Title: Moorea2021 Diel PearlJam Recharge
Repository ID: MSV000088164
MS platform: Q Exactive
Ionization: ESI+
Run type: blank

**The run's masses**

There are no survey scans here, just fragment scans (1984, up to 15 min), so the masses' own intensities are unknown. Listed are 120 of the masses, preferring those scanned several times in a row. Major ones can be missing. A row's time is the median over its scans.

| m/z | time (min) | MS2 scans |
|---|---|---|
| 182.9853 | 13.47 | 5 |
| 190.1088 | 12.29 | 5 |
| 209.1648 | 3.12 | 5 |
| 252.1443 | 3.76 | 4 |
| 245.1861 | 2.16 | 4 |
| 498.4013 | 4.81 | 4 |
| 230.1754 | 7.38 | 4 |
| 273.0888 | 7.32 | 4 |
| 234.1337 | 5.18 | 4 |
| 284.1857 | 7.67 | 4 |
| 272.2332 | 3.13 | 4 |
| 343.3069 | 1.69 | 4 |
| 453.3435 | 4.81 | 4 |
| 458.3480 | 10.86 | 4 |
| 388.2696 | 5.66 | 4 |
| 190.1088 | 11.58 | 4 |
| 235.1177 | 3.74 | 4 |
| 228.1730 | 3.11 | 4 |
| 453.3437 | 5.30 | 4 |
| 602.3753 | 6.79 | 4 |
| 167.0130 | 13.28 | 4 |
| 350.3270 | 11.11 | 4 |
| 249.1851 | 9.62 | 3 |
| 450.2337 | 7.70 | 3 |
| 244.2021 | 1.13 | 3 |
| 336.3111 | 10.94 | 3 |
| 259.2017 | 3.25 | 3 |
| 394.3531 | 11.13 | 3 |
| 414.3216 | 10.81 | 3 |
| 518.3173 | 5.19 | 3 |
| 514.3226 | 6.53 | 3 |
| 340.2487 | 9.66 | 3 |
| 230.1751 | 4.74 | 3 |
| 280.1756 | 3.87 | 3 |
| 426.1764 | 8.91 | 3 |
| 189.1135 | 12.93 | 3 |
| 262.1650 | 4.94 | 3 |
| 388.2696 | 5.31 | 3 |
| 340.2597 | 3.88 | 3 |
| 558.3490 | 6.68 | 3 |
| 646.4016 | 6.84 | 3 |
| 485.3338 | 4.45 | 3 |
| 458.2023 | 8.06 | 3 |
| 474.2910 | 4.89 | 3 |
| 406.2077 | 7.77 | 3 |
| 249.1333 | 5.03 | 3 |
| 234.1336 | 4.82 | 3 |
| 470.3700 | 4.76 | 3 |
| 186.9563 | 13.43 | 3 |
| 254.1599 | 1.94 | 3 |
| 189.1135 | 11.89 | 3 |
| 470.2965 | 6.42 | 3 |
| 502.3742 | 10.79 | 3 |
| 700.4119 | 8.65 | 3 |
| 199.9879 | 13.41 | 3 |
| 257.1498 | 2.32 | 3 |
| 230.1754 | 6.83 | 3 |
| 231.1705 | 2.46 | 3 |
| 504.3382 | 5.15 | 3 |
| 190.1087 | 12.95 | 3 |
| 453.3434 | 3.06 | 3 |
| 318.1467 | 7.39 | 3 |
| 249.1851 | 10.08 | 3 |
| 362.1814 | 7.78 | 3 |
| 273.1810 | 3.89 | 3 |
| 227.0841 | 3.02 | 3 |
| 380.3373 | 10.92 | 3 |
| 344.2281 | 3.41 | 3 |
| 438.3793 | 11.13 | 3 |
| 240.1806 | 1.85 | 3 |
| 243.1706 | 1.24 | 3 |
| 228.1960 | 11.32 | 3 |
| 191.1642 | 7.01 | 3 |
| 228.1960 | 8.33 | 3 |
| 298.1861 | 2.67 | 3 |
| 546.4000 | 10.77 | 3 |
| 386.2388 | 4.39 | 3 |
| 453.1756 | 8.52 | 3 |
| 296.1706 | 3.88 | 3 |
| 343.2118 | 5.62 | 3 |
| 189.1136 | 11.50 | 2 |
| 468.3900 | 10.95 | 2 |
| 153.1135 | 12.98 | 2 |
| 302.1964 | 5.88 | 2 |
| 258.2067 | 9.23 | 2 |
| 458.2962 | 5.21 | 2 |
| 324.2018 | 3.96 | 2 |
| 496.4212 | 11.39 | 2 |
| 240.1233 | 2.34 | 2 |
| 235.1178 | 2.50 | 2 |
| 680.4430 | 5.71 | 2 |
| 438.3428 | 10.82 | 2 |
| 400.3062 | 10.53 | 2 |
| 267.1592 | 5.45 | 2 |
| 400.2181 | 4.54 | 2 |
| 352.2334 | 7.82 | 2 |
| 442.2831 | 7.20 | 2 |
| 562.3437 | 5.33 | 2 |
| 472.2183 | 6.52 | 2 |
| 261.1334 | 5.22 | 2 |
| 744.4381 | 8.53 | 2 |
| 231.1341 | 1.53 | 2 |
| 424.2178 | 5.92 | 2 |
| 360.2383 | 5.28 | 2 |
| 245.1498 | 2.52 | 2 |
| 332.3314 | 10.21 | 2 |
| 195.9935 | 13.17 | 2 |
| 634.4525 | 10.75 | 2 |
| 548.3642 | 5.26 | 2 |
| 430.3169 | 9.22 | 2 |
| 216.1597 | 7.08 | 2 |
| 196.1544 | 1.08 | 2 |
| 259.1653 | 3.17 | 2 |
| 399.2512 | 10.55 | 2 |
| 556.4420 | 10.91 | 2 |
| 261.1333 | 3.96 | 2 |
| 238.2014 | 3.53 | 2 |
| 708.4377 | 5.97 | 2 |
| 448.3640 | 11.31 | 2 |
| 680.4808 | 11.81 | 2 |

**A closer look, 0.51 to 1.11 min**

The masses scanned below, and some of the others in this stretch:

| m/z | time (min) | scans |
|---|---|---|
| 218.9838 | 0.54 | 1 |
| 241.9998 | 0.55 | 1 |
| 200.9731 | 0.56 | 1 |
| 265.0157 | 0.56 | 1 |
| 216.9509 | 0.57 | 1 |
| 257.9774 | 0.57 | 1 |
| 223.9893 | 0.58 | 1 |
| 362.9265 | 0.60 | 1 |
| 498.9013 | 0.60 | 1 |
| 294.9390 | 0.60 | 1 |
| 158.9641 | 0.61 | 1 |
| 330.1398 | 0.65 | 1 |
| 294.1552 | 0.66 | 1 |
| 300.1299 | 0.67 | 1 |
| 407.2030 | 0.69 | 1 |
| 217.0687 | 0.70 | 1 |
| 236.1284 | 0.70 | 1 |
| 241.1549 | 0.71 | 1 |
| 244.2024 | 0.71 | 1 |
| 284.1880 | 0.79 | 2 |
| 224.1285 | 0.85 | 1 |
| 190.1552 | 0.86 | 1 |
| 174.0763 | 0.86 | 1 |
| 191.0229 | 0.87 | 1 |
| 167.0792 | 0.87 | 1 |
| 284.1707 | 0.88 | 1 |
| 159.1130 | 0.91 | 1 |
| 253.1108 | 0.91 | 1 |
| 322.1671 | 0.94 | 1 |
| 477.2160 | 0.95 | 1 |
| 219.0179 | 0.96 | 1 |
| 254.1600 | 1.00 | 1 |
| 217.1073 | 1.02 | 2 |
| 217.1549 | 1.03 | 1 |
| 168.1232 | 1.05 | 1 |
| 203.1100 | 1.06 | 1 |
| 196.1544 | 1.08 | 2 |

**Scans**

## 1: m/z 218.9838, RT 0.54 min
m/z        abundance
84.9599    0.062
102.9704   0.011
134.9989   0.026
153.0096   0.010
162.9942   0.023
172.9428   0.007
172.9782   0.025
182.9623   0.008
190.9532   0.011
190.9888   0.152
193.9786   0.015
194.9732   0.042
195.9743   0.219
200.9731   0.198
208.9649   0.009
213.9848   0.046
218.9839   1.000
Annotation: Reads as inorganic or metal-containing ion. Confidence 0.80.

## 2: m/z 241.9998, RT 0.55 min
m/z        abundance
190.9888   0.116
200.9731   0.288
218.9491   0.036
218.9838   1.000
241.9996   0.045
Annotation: Reads as inorganic or metal-containing ion. Confidence 0.80.

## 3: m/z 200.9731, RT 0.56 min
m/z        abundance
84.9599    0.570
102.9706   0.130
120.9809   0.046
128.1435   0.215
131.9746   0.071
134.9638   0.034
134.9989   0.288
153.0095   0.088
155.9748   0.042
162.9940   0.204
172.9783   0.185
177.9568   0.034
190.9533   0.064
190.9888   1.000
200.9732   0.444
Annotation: Likely calcium adduct ion: CaC8H3NO3+. Confidence 0.93.

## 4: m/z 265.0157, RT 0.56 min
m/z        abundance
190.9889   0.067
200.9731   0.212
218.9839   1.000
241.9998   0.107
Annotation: Reads as metal adduct ion. Confidence 0.66.

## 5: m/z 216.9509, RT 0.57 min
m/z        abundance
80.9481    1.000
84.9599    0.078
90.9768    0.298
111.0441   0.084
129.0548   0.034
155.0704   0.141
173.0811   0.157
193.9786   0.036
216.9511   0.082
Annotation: Reads as inorganic or metal-containing ion. Confidence 0.80.

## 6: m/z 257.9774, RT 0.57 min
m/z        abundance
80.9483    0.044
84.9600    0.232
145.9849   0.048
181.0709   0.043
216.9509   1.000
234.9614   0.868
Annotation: Reads as inorganic or metal-containing ion. Confidence 0.80.

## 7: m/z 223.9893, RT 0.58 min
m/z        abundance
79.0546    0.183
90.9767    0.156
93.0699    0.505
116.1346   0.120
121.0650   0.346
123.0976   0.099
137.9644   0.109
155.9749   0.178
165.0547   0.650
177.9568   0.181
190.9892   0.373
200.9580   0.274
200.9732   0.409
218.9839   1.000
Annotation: Reads as inorganic or metal-containing ion. This scan alone may not settle the call. Confidence 0.78.

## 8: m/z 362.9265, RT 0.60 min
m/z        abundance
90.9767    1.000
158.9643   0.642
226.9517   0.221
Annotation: Reads as salt cluster ion. Confidence 0.80.

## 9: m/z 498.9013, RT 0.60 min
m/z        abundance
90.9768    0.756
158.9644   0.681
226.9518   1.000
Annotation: Reads as salt cluster ion. Confidence 0.96.

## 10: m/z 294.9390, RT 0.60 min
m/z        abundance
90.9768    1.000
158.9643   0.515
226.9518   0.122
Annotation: Reads as salt cluster ion. Confidence 0.80.

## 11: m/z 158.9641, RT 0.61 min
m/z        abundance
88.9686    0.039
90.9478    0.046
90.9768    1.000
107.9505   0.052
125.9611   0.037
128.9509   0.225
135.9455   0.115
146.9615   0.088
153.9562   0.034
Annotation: Reads as salt cluster ion. Confidence 0.80.

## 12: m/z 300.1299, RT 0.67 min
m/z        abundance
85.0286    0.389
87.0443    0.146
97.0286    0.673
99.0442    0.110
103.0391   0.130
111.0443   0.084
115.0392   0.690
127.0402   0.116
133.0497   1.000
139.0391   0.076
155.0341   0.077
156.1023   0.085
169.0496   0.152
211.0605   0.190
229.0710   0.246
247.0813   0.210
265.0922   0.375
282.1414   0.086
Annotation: Ion C10H22NO9+, likely [M+NH4]+ of C10H18O9; structure open. Confidence 0.90.
Peak formulas, by exact mass:
- 85.0286: C4H5O2+
- 87.0443: C4H7O2+
- 97.0286: C5H5O2+
- 99.0442: C5H7O2+
- 103.0391: C4H7O3+
- 111.0443: C6H7O2+
- 115.0392: C5H7O3+
- 133.0497: C5H9O4+
- 139.0391: C7H7O3+
- 155.0341: C7H7O4+
- 156.1023: C8H14NO2+
- 169.0496: C8H9O4+
- 211.0605: C10H11O5+
- 229.0710: C10H13O6+
- 247.0813: C10H15O7+ (loss of 2 H2O + NH3)
- 265.0922: C10H17O8+ (loss of H2O + NH3)

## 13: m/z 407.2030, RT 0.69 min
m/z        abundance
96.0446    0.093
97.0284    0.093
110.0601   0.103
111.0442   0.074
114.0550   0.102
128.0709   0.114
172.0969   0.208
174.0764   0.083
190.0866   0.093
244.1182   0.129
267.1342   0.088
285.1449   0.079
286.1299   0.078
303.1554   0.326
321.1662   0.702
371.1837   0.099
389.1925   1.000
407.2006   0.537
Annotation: Best ion formula, uncertain: C17H31N2O9+. This scan alone may not settle the call. Confidence 0.62.
Peak formulas, by exact mass:
- 96.0446: C5H6NO+
- 97.0284: C5H5O2+
- 110.0601: C6H8NO+
- 111.0442: C6H7O2+
- 114.0550: C5H8NO2+
- 128.0709: C6H10NO2+
- 172.0969: C8H14NO3+
- 174.0764: C7H12NO4+
- 190.0866: C11H12NO2+
- 244.1182: C11H18NO5+
- 285.1449: C13H21N2O5+
- 286.1299: C13H20NO6+
- 303.1554: C13H23N2O6+
- 321.1662: C13H25N2O7+ (loss of C4H6O2)
- 389.1925: C17H29N2O8+ (loss of H2O)
- 407.2006: precursor

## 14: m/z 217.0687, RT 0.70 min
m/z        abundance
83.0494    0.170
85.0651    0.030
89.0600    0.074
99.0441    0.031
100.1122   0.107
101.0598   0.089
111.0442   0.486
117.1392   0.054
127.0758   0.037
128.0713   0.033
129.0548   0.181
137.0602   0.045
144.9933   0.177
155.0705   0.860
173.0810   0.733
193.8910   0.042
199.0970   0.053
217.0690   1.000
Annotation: Best ion formula, uncertain: C7H14NaO6+. This scan alone may not settle the call.

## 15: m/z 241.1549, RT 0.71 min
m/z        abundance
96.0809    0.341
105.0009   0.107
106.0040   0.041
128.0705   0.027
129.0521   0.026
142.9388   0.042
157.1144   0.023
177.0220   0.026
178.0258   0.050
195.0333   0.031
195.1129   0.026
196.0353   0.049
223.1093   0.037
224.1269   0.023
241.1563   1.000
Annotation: Ion C12H21N2O3+, likely [M+H]+ of C12H20N2O3; structure open. Confidence 0.78.
Peak formulas, by exact mass:
- 96.0809: C6H10N+
- 128.0705: C6H10NO2+
- 195.1129: C10H15N2O2+ (loss of C2H6O)
- 241.1563: precursor

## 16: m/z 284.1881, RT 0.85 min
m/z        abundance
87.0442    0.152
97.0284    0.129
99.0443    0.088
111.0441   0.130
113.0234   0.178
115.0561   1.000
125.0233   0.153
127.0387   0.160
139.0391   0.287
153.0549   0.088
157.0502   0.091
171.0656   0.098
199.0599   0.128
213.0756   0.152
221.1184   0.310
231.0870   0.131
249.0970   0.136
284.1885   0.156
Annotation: Formula: undetermined. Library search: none.

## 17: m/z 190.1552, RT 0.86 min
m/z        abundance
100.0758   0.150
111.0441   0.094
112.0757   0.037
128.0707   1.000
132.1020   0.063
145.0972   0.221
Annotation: Mass differences fit C2H7N to 145.0972. By mass alone: 145.0972 C6H13N2O2+, 132.1020 C6H14NO2+, 100.0758 C5H10NO+. Formula: undetermined. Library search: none.

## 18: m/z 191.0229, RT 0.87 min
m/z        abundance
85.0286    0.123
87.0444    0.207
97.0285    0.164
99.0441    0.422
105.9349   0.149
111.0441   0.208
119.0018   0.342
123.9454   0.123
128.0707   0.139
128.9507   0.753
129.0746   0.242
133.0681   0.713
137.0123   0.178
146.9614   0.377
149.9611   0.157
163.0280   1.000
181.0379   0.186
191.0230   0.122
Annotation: Likely iron adduct ion: FeC3H11N4O2+. Confidence 0.95.

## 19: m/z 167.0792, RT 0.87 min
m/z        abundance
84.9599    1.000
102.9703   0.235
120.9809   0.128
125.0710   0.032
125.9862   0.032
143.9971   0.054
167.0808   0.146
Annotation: Reads as inorganic or metal-containing ion. Confidence 0.80.

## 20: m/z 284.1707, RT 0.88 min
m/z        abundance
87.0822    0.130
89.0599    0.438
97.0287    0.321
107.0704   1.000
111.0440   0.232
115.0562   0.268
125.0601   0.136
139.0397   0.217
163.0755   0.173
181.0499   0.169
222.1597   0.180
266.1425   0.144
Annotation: Best ion formula, uncertain: C11H26NO7+. This ion alone may not settle the call. Confidence 0.63.
Peak formulas, by exact mass:
- 89.0599: C4H9O2+
- 97.0287: C5H5O2+
- 107.0704: C4H11O3+
- 111.0440: C6H7O2+
- 125.0601: C7H9O2+
- 139.0397: C7H7O3+

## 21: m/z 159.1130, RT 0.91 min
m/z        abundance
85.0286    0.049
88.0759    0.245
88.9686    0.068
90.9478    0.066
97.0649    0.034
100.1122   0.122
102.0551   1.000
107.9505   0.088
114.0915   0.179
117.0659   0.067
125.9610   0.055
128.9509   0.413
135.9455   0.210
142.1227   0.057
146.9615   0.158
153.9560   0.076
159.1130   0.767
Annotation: Best ion formula, uncertain: C7H15N2O2+. Confidence 0.77.
Candidates for C7H14N2O2 [M+H]+, with the chance of each:
- 2-amino-4-(prop-2-enylamino)butanoic acid, C=CCNCCC(N)C(=O)O 0.10
- other 0.90
Peak formulas, by exact mass:
- 85.0286: C4H5O2+ (loss of C3H10N2)
- 88.0759: C4H10NO+ (loss of C3H5NO)
- 100.1122: C6H14N+ (loss of CHNO2)
- 102.0551: C4H8NO2+ (loss of C3H7N)
- 114.0915: C6H12NO+ (loss of CH3NO)
- 117.0659: C4H9N2O2+ (loss of C3H6)
- 159.1130: precursor

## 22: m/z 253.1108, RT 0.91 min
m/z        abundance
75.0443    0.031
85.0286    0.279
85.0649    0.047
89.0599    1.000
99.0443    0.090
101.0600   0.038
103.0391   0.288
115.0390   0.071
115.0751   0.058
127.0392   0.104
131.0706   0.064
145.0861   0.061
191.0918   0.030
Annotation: By mass alone: 145.0861 C7H13O3+, 131.0706 C6H11O3+, 103.0391 C4H7O3+, 89.0599 C4H9O2+. Often a marker: 89.0599 (polyethylene glycol unit); isomers are possible. Candidate ion formulas, none certain: C10H21O5S+, score 0.33. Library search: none.

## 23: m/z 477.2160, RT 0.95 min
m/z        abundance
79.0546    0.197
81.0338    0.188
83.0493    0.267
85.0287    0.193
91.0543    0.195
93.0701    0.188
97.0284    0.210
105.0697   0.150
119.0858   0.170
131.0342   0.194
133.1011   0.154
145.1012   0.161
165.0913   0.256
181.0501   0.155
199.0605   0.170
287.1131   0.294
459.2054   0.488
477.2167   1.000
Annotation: Mass differences fit H2O to 459.2054. By mass alone: 145.1012 C11H13+, 133.1011 C10H13+, 131.0342 C5H7O4+, 119.0858 C9H11+, 105.0697 C8H9+, 97.0284 C5H5O2+, 93.0701 C7H9+, 91.0543 C7H7+, 85.0287 C4H5O2+, 83.0493 C5H7O+, 81.0338 C5H5O+, 79.0546 C6H7+. Often a marker: 91.0543 (benzyl or tropylium); isomers are possible. Candidate ion formulas, none certain: C22H37O9S+, score 0.31. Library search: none.

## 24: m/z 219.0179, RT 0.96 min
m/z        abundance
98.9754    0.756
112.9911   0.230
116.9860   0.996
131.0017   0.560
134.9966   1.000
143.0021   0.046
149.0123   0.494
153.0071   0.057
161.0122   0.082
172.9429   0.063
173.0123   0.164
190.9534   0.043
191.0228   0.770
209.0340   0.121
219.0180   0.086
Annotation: Likely calcium adduct ion: CaC6H11O6+. Confidence 0.94.

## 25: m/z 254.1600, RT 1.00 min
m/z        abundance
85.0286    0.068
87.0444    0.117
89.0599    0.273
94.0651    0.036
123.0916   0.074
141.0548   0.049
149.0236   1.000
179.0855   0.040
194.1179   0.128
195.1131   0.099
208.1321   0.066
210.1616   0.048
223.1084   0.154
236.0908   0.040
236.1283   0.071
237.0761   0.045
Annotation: By mass alone: 123.0916 C7H11N2+, 89.0599 C4H9O2+. Often a marker: 89.0599 (polyethylene glycol unit); isomers are possible. Formula: undetermined. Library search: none.

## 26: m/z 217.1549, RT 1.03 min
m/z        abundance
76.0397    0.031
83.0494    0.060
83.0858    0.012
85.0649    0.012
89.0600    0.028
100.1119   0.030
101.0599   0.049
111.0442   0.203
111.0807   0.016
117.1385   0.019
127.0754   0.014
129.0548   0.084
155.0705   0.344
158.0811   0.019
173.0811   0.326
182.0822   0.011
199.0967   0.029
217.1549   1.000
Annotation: Best ion formula, uncertain: C10H21N2O3+. The call may need more than this one scan.

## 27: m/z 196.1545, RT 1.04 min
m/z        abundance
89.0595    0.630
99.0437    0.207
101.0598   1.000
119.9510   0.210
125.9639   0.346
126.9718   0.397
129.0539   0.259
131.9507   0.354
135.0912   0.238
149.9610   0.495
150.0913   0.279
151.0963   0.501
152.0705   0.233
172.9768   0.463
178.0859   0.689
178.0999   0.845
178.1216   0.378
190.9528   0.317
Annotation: Best ion formula, uncertain: C8H22NO4+. This scan alone may not settle the call.

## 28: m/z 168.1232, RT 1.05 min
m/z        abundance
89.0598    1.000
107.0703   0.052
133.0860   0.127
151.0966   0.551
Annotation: Likely Triethylene glycol, OCCOCCOCCO (C6H14O4, [M+NH4]+). Confidence 0.81. Class: Organooxygen compounds.
Candidates for C6H14O4 [M+NH4]+, with the chance of each:
- Triethylene glycol, OCCOCCOCCO 0.81
- other 0.19
Peak formulas, by exact mass:
- 89.0598: C4H9O2+ from *CCOCCO
- 107.0703: C4H11O3+ from *OCCOCCO
- 133.0860: C6H13O3+ (loss of H2O + NH3)
- 151.0966: C6H15O4+ (loss of NH3)

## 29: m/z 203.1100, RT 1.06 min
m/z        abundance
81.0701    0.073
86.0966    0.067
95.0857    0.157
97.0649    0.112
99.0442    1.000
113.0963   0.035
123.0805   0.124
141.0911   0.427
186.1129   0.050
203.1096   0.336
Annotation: Best ion formula, uncertain: C10H19O2S+. Confidence 0.82.
Peak formulas, by exact mass:
- 81.0701: C6H9+
- 95.0857: C7H11+
- 97.0649: C6H9O+
- 99.0442: C5H7O2+
- 123.0805: C8H11O+
- 141.0911: C8H13O2+ (loss of C2H6S)
- 203.1096: precursor

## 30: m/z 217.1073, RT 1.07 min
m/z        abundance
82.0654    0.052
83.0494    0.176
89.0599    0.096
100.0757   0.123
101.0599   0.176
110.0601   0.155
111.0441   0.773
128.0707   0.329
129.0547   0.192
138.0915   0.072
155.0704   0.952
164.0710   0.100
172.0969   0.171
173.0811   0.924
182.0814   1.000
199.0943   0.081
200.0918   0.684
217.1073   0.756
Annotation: Composition C10H17O5+; not identified further. This scan alone may not settle the call. Confidence 0.97.
Peak formulas, by exact mass:
- 83.0494: C5H7O+
- 89.0599: C4H9O2+
- 101.0599: C5H9O2+
- 111.0441: C6H7O2+
- 129.0547: C6H9O3+ (loss of C4H8O2)
- 155.0704: C8H11O3+ (loss of C2H6O2)
- 173.0811: C8H13O4+ (loss of C2H4O)
- 217.1073: precursor

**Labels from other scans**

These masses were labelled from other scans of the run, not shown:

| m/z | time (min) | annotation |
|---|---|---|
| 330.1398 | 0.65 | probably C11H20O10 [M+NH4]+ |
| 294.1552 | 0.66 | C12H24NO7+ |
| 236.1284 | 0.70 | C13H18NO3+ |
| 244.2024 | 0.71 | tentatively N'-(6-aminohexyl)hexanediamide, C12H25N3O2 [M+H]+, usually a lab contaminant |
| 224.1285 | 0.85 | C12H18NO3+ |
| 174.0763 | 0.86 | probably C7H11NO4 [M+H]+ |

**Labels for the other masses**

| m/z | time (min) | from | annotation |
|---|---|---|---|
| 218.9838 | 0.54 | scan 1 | probably an inorganic or metal-containing ion |
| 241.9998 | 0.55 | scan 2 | probably an inorganic or metal-containing ion |
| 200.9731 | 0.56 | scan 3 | probably a calcium adduct ion |
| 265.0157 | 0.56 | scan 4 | probably a metal adduct ion |
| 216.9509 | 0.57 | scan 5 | probably an inorganic or metal-containing ion |
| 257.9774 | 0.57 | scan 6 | probably an inorganic or metal-containing ion |
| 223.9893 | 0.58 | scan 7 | probably an inorganic or metal-containing ion |
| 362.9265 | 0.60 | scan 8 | probably a salt cluster ion |
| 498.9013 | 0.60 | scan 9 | probably a salt cluster ion |
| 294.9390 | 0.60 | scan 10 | probably a salt cluster ion |
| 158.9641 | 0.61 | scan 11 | probably a salt cluster ion |
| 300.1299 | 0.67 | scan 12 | probably C10H18O9 [M+NH4]+ |
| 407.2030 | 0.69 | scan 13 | tentatively C17H31N2O9+ |
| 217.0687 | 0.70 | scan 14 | tentatively C7H14NaO6+ |
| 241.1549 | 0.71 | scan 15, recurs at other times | probably C12H20N2O3 [M+H]+ (perhaps background, or a peak's tail) |
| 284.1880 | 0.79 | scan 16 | no label |
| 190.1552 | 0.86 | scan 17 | no label |
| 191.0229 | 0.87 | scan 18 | probably an iron adduct ion |
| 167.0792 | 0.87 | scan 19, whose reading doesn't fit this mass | no label |
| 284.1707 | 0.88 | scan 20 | tentatively C11H26NO7+ |
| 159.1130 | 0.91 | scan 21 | tentatively C7H15N2O2+ |
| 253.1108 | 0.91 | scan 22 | no label |
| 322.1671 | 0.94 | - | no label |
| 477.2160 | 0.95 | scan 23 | no label |
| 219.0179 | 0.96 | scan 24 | probably a calcium adduct ion |
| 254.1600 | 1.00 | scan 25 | no label |
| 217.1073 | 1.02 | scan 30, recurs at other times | probably C10H17O5+ (perhaps background, or a peak's tail) |
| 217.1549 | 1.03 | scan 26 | tentatively C10H21N2O3+ |
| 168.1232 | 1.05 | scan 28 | likely Triethylene glycol, C6H14O4 [M+NH4]+, usually a lab contaminant |
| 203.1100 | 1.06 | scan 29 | tentatively C10H19O2S+ |
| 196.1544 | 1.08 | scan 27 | tentatively C8H22NO4+ |